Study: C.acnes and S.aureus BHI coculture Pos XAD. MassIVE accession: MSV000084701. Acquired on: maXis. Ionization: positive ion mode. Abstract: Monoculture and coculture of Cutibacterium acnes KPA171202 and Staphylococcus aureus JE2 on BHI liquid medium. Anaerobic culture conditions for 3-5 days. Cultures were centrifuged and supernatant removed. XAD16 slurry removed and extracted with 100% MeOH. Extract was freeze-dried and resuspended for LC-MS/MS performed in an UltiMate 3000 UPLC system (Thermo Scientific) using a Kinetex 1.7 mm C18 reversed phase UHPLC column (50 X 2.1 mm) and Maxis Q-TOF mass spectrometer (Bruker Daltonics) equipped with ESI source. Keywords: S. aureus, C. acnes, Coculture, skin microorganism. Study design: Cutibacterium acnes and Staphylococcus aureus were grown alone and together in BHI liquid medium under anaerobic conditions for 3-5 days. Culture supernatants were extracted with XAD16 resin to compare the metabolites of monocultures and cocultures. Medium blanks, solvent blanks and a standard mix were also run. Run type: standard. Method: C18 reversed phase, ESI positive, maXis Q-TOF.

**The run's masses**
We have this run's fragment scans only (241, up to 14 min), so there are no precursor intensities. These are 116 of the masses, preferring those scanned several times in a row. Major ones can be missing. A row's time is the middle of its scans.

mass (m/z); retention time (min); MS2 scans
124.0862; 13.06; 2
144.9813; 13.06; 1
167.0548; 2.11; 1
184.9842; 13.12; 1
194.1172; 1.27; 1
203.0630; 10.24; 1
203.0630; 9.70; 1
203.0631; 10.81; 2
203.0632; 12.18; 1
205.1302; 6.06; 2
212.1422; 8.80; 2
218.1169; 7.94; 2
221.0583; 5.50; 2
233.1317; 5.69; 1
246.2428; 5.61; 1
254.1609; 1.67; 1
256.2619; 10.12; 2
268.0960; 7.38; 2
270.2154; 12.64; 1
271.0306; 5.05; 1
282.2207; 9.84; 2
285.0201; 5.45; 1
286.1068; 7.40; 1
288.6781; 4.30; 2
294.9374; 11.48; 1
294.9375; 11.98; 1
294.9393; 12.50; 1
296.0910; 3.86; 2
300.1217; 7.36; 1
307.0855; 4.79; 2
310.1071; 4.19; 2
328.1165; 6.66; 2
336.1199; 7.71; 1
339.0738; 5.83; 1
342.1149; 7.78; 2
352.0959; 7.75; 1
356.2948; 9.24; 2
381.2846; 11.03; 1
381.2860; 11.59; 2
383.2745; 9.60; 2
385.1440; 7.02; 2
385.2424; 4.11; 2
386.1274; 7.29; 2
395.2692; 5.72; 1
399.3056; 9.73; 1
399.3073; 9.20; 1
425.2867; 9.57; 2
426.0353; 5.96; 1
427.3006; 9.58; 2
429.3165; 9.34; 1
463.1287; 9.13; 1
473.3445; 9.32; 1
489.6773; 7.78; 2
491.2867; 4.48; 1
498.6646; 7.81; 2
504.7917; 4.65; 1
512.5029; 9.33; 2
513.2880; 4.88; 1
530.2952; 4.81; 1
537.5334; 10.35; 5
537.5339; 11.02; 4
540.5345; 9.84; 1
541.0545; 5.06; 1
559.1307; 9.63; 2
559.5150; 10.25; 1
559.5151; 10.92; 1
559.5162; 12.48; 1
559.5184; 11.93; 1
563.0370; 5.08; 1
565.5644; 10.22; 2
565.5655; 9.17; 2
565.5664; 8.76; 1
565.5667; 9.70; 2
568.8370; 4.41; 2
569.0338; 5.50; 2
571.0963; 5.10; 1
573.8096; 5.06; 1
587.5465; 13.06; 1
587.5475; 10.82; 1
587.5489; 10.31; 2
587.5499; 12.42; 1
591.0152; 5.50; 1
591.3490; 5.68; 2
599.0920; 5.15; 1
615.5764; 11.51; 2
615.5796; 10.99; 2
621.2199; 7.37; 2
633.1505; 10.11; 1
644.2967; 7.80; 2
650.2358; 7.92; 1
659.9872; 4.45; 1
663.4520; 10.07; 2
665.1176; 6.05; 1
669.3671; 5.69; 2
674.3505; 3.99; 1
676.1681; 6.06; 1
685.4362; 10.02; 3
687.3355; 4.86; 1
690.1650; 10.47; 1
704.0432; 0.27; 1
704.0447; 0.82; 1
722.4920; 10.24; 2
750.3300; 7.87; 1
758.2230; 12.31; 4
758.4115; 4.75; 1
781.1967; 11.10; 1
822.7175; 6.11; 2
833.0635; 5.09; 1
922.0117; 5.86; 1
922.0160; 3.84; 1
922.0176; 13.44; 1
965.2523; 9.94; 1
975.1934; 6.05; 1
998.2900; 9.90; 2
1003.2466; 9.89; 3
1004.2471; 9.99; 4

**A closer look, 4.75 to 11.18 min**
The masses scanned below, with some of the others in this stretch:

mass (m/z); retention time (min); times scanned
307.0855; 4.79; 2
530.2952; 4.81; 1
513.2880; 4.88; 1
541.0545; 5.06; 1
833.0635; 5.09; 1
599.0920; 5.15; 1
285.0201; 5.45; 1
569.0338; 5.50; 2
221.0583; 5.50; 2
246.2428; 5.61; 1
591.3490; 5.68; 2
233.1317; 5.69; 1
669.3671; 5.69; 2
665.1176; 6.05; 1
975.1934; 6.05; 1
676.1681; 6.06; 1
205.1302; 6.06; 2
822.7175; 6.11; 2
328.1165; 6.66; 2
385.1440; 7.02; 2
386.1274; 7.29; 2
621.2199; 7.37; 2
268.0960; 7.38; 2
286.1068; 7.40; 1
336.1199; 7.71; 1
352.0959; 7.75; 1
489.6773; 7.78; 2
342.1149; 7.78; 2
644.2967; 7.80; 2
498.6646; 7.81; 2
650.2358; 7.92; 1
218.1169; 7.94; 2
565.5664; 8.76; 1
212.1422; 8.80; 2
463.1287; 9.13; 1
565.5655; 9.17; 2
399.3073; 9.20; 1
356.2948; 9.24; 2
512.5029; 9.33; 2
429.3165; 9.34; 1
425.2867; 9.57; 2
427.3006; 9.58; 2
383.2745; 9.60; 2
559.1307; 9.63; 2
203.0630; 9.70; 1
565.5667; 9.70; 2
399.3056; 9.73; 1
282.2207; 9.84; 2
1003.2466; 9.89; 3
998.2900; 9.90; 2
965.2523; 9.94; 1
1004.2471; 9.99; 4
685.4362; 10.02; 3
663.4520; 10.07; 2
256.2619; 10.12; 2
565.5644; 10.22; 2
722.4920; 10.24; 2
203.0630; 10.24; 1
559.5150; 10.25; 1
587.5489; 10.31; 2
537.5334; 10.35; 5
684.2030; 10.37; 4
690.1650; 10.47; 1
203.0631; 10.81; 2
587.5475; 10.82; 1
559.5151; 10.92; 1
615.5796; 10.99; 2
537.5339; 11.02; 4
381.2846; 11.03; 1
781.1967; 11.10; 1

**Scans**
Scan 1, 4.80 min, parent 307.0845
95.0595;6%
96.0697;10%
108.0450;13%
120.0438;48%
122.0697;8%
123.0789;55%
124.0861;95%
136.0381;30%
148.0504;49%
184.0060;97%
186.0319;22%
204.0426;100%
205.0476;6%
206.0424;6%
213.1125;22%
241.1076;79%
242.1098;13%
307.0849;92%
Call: [M+H]+ of C13H14N4O3S, probably Cc1cc(C)nc(NS(=O)(=O)c2ccc(NC=O)cc2)n1. Class: Benzene and substituted derivatives.
Possible structures for C13H14N4O3S [M+H]+ (probability):
- Cc1cc(C)nc(NS(=O)(=O)c2ccc(NC=O)cc2)n1 (0.72)
- not listed (0.28)
Fragment ions:
- 307.0849: C13H15N4O3S+ (precursor)
- 241.1076: C13H13N4O+
- 213.1125: C12H13N4+
- 204.0426: C6H10N3O3S+
- 186.0319: C6H8N3O2S+ from *S(=O)(=O)Nc1nc(C)cc(C)n1
- 184.0060: C7H6NO3S+ from *S(=O)(=O)c1ccc(NC=O)cc1
- 148.0504: C7H6N3O+
- 136.0381: C7H6NO2+
- 124.0861: C6H10N3+ from *Nc1nc(C)cc(C)n1
- 123.0789: C6H9N3+•
- 120.0438: C7H6NO+ from *c1ccc(NC=O)cc1
- 108.0450: C6H6NO+
- 95.0595: C5H7N2+

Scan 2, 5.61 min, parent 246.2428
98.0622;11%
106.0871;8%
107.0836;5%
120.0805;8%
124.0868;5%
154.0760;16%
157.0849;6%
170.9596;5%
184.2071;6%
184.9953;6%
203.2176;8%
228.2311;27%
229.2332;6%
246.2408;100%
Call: The ion is C14H32NO2+. This scan alone may not settle the call.

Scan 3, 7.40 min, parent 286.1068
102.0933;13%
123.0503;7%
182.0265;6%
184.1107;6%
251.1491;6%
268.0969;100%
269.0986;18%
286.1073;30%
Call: Tentative composition C16H16NO4+. May be an in-source fragment.
Fragment ions:
- 286.1073: C16H16NO4+ (precursor)
- 268.0969: C16H14NO3+
- 184.1107: C13H14N+

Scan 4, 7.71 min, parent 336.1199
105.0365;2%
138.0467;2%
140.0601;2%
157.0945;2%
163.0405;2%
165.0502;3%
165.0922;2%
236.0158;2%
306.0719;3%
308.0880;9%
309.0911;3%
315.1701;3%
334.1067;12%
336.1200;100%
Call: Tentative composition C18H19NNaO4+. This scan alone may not settle the call.

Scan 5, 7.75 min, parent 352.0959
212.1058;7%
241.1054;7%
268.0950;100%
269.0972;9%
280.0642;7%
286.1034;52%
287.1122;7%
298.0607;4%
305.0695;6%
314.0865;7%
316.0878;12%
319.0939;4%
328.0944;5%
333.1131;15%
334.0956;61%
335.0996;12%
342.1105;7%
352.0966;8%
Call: Tentatively Coumarin 314, CCOC(=O)c1cc2cc3c4c(c2oc1=O)CCCN4CCC3 (C18H19NO4, [M+K]+). Much of the strong signal is not assigned to this ion.

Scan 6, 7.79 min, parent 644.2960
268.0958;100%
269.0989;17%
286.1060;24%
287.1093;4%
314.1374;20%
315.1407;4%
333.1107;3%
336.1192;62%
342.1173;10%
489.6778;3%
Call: Elutes with scan 5, and the two masses fit one molecule, C18H19NO4, as [M+K]+ there and [2M+NH4]+ here. The ion is then C36H42N3O8+.
Fragment ions:
- 342.1173: C15H20NO8+
- 314.1374: C18H20NO4+
- 286.1060: C16H16NO4+
- 268.0958: C16H14NO3+

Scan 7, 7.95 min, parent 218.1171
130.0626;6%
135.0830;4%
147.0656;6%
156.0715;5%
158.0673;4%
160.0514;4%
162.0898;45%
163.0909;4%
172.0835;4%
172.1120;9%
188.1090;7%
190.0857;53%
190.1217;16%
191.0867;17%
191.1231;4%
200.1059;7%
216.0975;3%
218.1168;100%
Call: Tentative composition C13H16NO2+. This spectrum alone may not be enough to confirm it.
Possible structures for C13H15NO2 [M+H]+ (probability):
- O=Cc1cc2c3c(c1O)CCCN3CCC2 (0.30)
- O=CC1CCN2CCCc3c(O)ccc1c32 (0.03)
- not listed (0.67)
Fragment ions:
- 218.1168: C13H16NO2+ (precursor)
- 200.1059: C13H14NO+
- 190.1217: C12H16NO+
- 190.0857: C11H12NO2+
- 172.1120: C12H14N+
- 162.0898: C10H12NO+

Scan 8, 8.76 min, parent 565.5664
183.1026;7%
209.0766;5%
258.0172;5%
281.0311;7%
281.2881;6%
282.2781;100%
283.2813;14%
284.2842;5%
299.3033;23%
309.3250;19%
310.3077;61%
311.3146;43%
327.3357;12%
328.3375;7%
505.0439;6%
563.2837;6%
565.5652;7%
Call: Likely N-[2-(hexadecanoylamino)ethyl]octadecanamide, CCCCCCCCCCCCCCCCCC(=O)NCCNC(=O)CCCCCCCCCCCCCCC or a close isomer (C36H72N2O2, [M+H]+).
Fragment ions:
- 565.5652: C36H73N2O2+ (precursor)
- 327.3357: C20H43N2O+
- 310.3077: C20H40NO+
- 309.3250: C20H41N2+
- 299.3033: C18H39N2O+
- 282.2781: C18H36NO+

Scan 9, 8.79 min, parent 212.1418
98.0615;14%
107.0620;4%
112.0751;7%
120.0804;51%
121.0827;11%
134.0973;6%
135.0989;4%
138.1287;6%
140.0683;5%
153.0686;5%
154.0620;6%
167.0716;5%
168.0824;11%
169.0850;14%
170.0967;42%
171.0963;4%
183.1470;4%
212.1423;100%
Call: Tentatively N-phenyl-4-propan-2-ylaniline, CC(C)c1ccc(Nc2ccccc2)cc1 (C15H17N, [M+H]+). This scan alone may not settle the call.
Possible structures for C15H17N [M+H]+ (probability):
- N-phenyl-4-propan-2-ylaniline, CC(C)c1ccc(Nc2ccccc2)cc1 (0.51)
- not listed (0.49)
Fragment ions:
- 212.1423: C15H18N+ (precursor)
- 170.0967: C12H12N+
- 153.0686: C12H9+
- 120.0804: C8H10N+

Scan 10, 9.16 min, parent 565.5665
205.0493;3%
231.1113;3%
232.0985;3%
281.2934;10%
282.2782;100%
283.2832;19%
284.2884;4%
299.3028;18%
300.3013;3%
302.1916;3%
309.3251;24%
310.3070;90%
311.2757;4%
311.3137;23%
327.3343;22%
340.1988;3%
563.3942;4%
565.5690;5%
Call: Likely N-[2-(hexadecanoylamino)ethyl]octadecanamide, CCCCCCCCCCCCCCCCCC(=O)NCCNC(=O)CCCCCCCCCCCCCCC or a close isomer (C36H72N2O2, [M+H]+).
Fragment ions:
- 565.5690: C36H73N2O2+ (precursor)
- 327.3343: C20H43N2O+
- 309.3251: C20H41N2+
- 299.3028: C18H39N2O+
- 282.2782: C18H36NO+
- 281.2934: C18H37N2+

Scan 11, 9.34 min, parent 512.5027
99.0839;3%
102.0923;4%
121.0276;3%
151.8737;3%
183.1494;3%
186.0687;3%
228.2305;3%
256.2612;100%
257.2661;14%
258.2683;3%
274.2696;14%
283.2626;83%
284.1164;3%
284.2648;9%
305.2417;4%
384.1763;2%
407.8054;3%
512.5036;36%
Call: The ion is C32H66NO3+. This scan alone may not settle the call.
Fragment ions:
- 512.5036: C32H66NO3+ (precursor)
- 283.2626: C18H35O2+
- 256.2612: C16H34NO+

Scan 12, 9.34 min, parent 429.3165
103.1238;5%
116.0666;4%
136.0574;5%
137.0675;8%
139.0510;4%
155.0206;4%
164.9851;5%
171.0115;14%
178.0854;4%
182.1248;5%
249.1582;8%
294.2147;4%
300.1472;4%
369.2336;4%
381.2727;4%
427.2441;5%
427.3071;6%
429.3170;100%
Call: Tentative composition C22H46NaO6+. This ion alone may not settle the call.

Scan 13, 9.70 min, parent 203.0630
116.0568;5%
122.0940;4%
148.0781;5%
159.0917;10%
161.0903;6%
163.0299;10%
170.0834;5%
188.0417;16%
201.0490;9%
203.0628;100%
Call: The ion is C11H11N2S+. This scan alone may not settle the call.

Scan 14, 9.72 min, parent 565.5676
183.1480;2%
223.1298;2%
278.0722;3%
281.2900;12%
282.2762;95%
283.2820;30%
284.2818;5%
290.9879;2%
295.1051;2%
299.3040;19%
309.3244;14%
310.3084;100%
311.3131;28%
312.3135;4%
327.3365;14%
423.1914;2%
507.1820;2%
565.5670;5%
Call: Tentative composition C36H73N2O2+. This spectrum alone may not be enough to confirm it. Much of the strong signal is not assigned to this ion.

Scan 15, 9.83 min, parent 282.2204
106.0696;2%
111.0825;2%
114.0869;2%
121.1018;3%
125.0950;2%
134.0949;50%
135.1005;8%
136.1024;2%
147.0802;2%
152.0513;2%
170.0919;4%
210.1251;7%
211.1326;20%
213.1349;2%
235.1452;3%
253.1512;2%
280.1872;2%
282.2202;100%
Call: Tentatively DBDPA, CC(C)(C)c1ccc(Nc2ccc(C(C)(C)C)cc2)cc1 (C20H27N, [M+H]+). This scan alone may not settle the call.
Possible structures for C20H27N [M+H]+ (probability):
- DBDPA, CC(C)(C)c1ccc(Nc2ccc(C(C)(C)C)cc2)cc1 (0.63)
- N-phenyl-4-(2,4,4-trimethylpentan-2-yl)aniline, CC(C)(C)CC(C)(C)c1ccc(Nc2ccccc2)cc1 (0.17)
- not listed (0.20)
Fragment ions:
- 282.2202: C20H28N+ (precursor)
- 134.0949: C9H12N+
- 121.1018: C9H13+

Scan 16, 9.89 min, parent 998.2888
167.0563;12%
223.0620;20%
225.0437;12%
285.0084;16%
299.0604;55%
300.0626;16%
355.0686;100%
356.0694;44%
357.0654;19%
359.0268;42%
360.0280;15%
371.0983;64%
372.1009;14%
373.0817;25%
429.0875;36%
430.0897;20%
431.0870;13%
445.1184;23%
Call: Reads as siloxane background ion.

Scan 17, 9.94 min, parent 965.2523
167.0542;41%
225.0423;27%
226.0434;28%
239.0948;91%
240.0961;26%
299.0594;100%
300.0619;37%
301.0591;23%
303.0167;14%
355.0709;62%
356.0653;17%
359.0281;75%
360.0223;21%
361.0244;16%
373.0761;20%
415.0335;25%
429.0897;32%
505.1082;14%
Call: Reads as siloxane background ion.

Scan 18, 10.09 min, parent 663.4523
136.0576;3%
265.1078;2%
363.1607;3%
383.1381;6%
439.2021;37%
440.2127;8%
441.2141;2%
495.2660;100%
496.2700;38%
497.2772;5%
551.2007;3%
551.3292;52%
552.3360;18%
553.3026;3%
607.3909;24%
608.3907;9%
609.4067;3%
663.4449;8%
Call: Tris(2,4-di-tert-butylphenyl)phosphate, C42H63O4P, [M+H]+, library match (level 2). SMILES CC(C)(C)c1ccc(OP(=O)(Oc2ccc(C(C)(C)C)cc2C(C)(C)C)Oc2ccc(C(C)(C)C)cc2C(C)(C)C)c(C(C)(C)C)c1 Stereochemistry is not determined.
Fragment ions:
- 663.4449: C42H64O4P+ (precursor)
- 607.3909: C38H56O4P+
- 552.3360: C34H49O4P+•
- 551.3292: C34H48O4P+
- 497.2772: C30H42O4P+
- 495.2660: C30H40O4P+
- 439.2021: C26H32O4P+
- 383.1381: C22H24O4P+

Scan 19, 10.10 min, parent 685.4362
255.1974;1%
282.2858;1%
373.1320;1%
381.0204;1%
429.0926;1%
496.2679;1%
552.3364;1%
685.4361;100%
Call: Appears at about the same time as scan 18, and the two masses fit one molecule, C42H63O4P, as [M+H]+ there and [M+Na]+ here. That would make the ion C42H63NaO4P+.

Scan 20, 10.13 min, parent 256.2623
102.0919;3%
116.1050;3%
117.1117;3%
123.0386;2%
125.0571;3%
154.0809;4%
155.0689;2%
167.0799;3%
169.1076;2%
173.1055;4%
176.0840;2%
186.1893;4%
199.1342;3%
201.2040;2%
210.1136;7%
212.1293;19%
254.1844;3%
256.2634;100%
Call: Tentative composition C16H34NO+. This scan alone may not settle the call.

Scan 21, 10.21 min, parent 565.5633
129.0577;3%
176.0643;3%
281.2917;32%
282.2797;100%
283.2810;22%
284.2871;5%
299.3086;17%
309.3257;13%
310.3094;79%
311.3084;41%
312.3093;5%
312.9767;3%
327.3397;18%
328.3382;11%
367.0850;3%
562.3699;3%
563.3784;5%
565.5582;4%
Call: Likely N-[2-(hexadecanoylamino)ethyl]octadecanamide, CCCCCCCCCCCCCCCCCC(=O)NCCNC(=O)CCCCCCCCCCCCCCC or a close isomer (C36H72N2O2, [M+H]+). This scan alone may not settle the call.
Fragment ions:
- 565.5582: C36H73N2O2+ (precursor)
- 310.3094: C20H40NO+
- 309.3257: C20H41N2+
- 282.2797: C18H36NO+

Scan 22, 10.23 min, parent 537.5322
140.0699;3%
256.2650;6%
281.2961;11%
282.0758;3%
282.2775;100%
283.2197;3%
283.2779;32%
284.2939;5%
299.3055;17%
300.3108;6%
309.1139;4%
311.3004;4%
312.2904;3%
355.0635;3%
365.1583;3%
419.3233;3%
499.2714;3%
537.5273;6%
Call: [M+H]+ of C34H68N2O2; a weak lead is N-[2-(hexadecanoylamino)ethyl]hexadecanamide, CCCCCCCCCCCCCCCC(=O)NCCNC(=O)CCCCCCCCCCCCCCC or something close to it. This scan alone may not settle the call.
Fragment ions:
- 537.5273: C34H69N2O2+ (precursor)
- 299.3055: C18H39N2O+
- 284.2939: C18H38NO+
- 282.2775: C18H36NO+

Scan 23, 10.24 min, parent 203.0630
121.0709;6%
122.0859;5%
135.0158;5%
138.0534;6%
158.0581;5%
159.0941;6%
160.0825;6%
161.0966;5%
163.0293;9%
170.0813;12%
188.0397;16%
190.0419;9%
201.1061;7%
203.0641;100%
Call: The ion is C11H11N2S+. This scan alone may not settle the call.

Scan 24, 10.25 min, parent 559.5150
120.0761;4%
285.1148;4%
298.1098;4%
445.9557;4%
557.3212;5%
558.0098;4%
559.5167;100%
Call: Tentative composition C34H68N2NaO2+. This ion alone may not settle the call.

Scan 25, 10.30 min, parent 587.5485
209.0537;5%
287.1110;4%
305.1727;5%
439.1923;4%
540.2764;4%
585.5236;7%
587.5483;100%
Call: The ion is C36H72N2NaO2+. This ion alone may not settle the call.

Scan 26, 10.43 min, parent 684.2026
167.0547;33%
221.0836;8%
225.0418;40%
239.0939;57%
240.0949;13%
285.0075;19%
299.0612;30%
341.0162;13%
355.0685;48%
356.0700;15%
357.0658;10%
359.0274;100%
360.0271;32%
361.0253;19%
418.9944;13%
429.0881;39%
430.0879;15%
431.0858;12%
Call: Reads as siloxane background ion.

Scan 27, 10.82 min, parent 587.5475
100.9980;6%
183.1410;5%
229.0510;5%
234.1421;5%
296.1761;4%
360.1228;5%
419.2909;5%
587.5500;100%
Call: The ion is C36H72N2NaO2+. This ion alone may not settle the call.

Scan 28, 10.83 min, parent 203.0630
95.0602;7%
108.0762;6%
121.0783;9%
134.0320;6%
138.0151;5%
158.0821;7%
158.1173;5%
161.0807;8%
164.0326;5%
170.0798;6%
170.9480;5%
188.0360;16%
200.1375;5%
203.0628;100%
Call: Tentative composition C11H11N2S+. This scan alone may not settle the call.

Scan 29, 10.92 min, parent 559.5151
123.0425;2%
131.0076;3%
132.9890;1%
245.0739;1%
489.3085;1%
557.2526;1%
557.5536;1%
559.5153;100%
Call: The ion is C34H68N2NaO2+. This ion alone may not settle the call.

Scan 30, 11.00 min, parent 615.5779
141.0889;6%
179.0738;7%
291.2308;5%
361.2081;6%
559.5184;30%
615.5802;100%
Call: [M+Na]+ of C38H76N2O2; a weak lead is CCCCCCCCCCCCCCCCCC(=O)NCCNC(=O)CCCCCCCCCCCCCCCCC or something close to it. This ion alone may not settle the call.
Fragment ions:
- 615.5802: C38H76N2NaO2+ (precursor)
- 559.5184: C34H68N2NaO2+
- 291.2308: C19H31O2+
- 141.0889: C6H14NaO2+

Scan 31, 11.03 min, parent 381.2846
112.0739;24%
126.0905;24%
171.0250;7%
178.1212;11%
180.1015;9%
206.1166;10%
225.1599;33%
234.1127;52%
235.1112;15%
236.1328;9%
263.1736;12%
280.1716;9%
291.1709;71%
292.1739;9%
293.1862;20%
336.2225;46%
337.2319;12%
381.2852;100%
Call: Tentative composition C20H37N4O3+. This scan alone may not settle the call.

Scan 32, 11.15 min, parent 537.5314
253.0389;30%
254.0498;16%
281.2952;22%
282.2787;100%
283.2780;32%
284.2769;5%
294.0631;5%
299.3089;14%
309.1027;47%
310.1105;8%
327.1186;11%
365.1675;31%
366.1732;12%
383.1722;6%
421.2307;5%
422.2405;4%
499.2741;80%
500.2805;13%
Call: Likely N-[2-(hexadecanoylamino)ethyl]hexadecanamide, CCCCCCCCCCCCCCCC(=O)NCCNC(=O)CCCCCCCCCCCCCCC or a close isomer (C34H68N2O2, [M+H]+). Much of the strong signal is not assigned to this ion.

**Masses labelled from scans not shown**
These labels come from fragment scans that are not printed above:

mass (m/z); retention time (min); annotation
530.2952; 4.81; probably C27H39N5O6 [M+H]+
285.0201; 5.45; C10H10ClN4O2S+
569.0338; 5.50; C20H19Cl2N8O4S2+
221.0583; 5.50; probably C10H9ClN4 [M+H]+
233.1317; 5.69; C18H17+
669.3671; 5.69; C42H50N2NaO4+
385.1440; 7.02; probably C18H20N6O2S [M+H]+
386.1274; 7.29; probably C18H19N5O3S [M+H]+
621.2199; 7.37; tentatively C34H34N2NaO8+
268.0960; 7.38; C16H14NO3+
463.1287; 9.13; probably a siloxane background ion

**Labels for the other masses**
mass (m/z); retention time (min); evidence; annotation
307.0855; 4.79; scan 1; likely Cc1cc(C)nc(NS(=O)(=O)c2ccc(NC=O)cc2)n1, C13H14N4O3S [M+H]+
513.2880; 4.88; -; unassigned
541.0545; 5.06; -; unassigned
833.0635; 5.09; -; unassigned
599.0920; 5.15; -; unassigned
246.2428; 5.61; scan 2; probably C14H32NO2+
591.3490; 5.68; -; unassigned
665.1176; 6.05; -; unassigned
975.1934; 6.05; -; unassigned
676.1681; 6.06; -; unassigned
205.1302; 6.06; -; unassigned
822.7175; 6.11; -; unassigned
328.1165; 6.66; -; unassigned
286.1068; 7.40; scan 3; tentatively C16H16NO4+
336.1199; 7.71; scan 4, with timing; probably [M+Na]+ of the molecule that gives 352.0959 (tentatively Coumarin 314), usually a lab contaminant
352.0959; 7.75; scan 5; tentatively Coumarin 314, C18H19NO4 [M+K]+ (the spectrum may be mixed), usually a lab contaminant
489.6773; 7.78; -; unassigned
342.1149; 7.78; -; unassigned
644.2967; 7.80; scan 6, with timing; probably [2M+NH4]+ of the molecule that gives 352.0959 (tentatively Coumarin 314), usually a lab contaminant
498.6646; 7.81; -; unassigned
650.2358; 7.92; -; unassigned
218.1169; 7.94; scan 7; tentatively C13H16NO2+
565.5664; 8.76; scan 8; likely N-[2-(hexadecanoylamino)ethyl]octadecanamide or an isomer, C36H72N2O2 [M+H]+, usually a lab contaminant
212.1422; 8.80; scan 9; tentatively N-phenyl-4-propan-2-ylaniline, C15H17N [M+H]+, usually a lab contaminant
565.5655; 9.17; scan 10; likely N-[2-(hexadecanoylamino)ethyl]octadecanamide or an isomer, C36H72N2O2 [M+H]+, usually a lab contaminant
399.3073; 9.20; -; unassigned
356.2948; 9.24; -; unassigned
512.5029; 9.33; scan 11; probably C32H66NO3+
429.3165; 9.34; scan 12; tentatively C22H46NaO6+
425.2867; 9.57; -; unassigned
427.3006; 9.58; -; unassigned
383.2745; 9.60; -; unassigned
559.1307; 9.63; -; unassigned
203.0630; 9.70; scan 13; probably C11H11N2S+
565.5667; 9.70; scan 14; tentatively C36H73N2O2+ (the spectrum may be mixed)
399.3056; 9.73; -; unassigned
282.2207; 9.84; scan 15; tentatively DBDPA, C20H27N [M+H]+, usually a lab contaminant
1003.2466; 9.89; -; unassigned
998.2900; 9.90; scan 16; probably a siloxane background ion
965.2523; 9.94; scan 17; probably a siloxane background ion
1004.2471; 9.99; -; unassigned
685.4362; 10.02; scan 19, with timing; probably [M+Na]+ of the molecule that gives 663.4520 (putatively Tris(2,4-di-tert-butylphenyl)phosphate), usually a lab contaminant
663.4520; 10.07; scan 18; putatively Tris(2,4-di-tert-butylphenyl)phosphate, C42H63O4P [M+H]+, usually a lab contaminant
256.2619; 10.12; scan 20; tentatively C16H34NO+
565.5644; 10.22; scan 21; likely N-[2-(hexadecanoylamino)ethyl]octadecanamide or an isomer, C36H72N2O2 [M+H]+, usually a lab contaminant
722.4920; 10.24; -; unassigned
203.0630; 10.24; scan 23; probably C11H11N2S+
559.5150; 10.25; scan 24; tentatively C34H68N2NaO2+
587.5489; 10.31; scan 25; probably C36H72N2NaO2+
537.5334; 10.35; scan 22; tentatively N-[2-(hexadecanoylamino)ethyl]hexadecanamide or an isomer, C34H68N2O2 [M+H]+, usually a lab contaminant
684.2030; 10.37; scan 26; probably a siloxane background ion
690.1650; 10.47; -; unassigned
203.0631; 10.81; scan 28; tentatively C11H11N2S+
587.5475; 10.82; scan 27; probably C36H72N2NaO2+
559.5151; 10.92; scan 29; probably C34H68N2NaO2+
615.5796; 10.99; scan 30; tentatively CCCCCCCCCCCCCCCCCC(=O)NCCNC(=O)CCCCCCCCCCCCCCCCC or an isomer, C38H76N2O2 [M+Na]+, usually a lab contaminant
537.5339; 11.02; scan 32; likely N-[2-(hexadecanoylamino)ethyl]hexadecanamide or an isomer, C34H68N2O2 [M+H]+ (the spectrum may be mixed), usually a lab contaminant
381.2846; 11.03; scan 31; tentatively C20H37N4O3+
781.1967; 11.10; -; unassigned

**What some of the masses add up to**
- At 7.75 min, 3 masses probably come from one molecule, tentatively Coumarin 314 (C18H19NO4), usually a lab contaminant: 352.0959 [M+K]+, 336.1199 [M+Na]+ and 644.2967 [2M+NH4]+.
- At 10.07 min, 2 masses probably come from one molecule, putatively Tris(2,4-di-tert-butylphenyl)phosphate (C42H63O4P), usually a lab contaminant: 663.4520 [M+H]+ and 685.4362 [M+Na]+.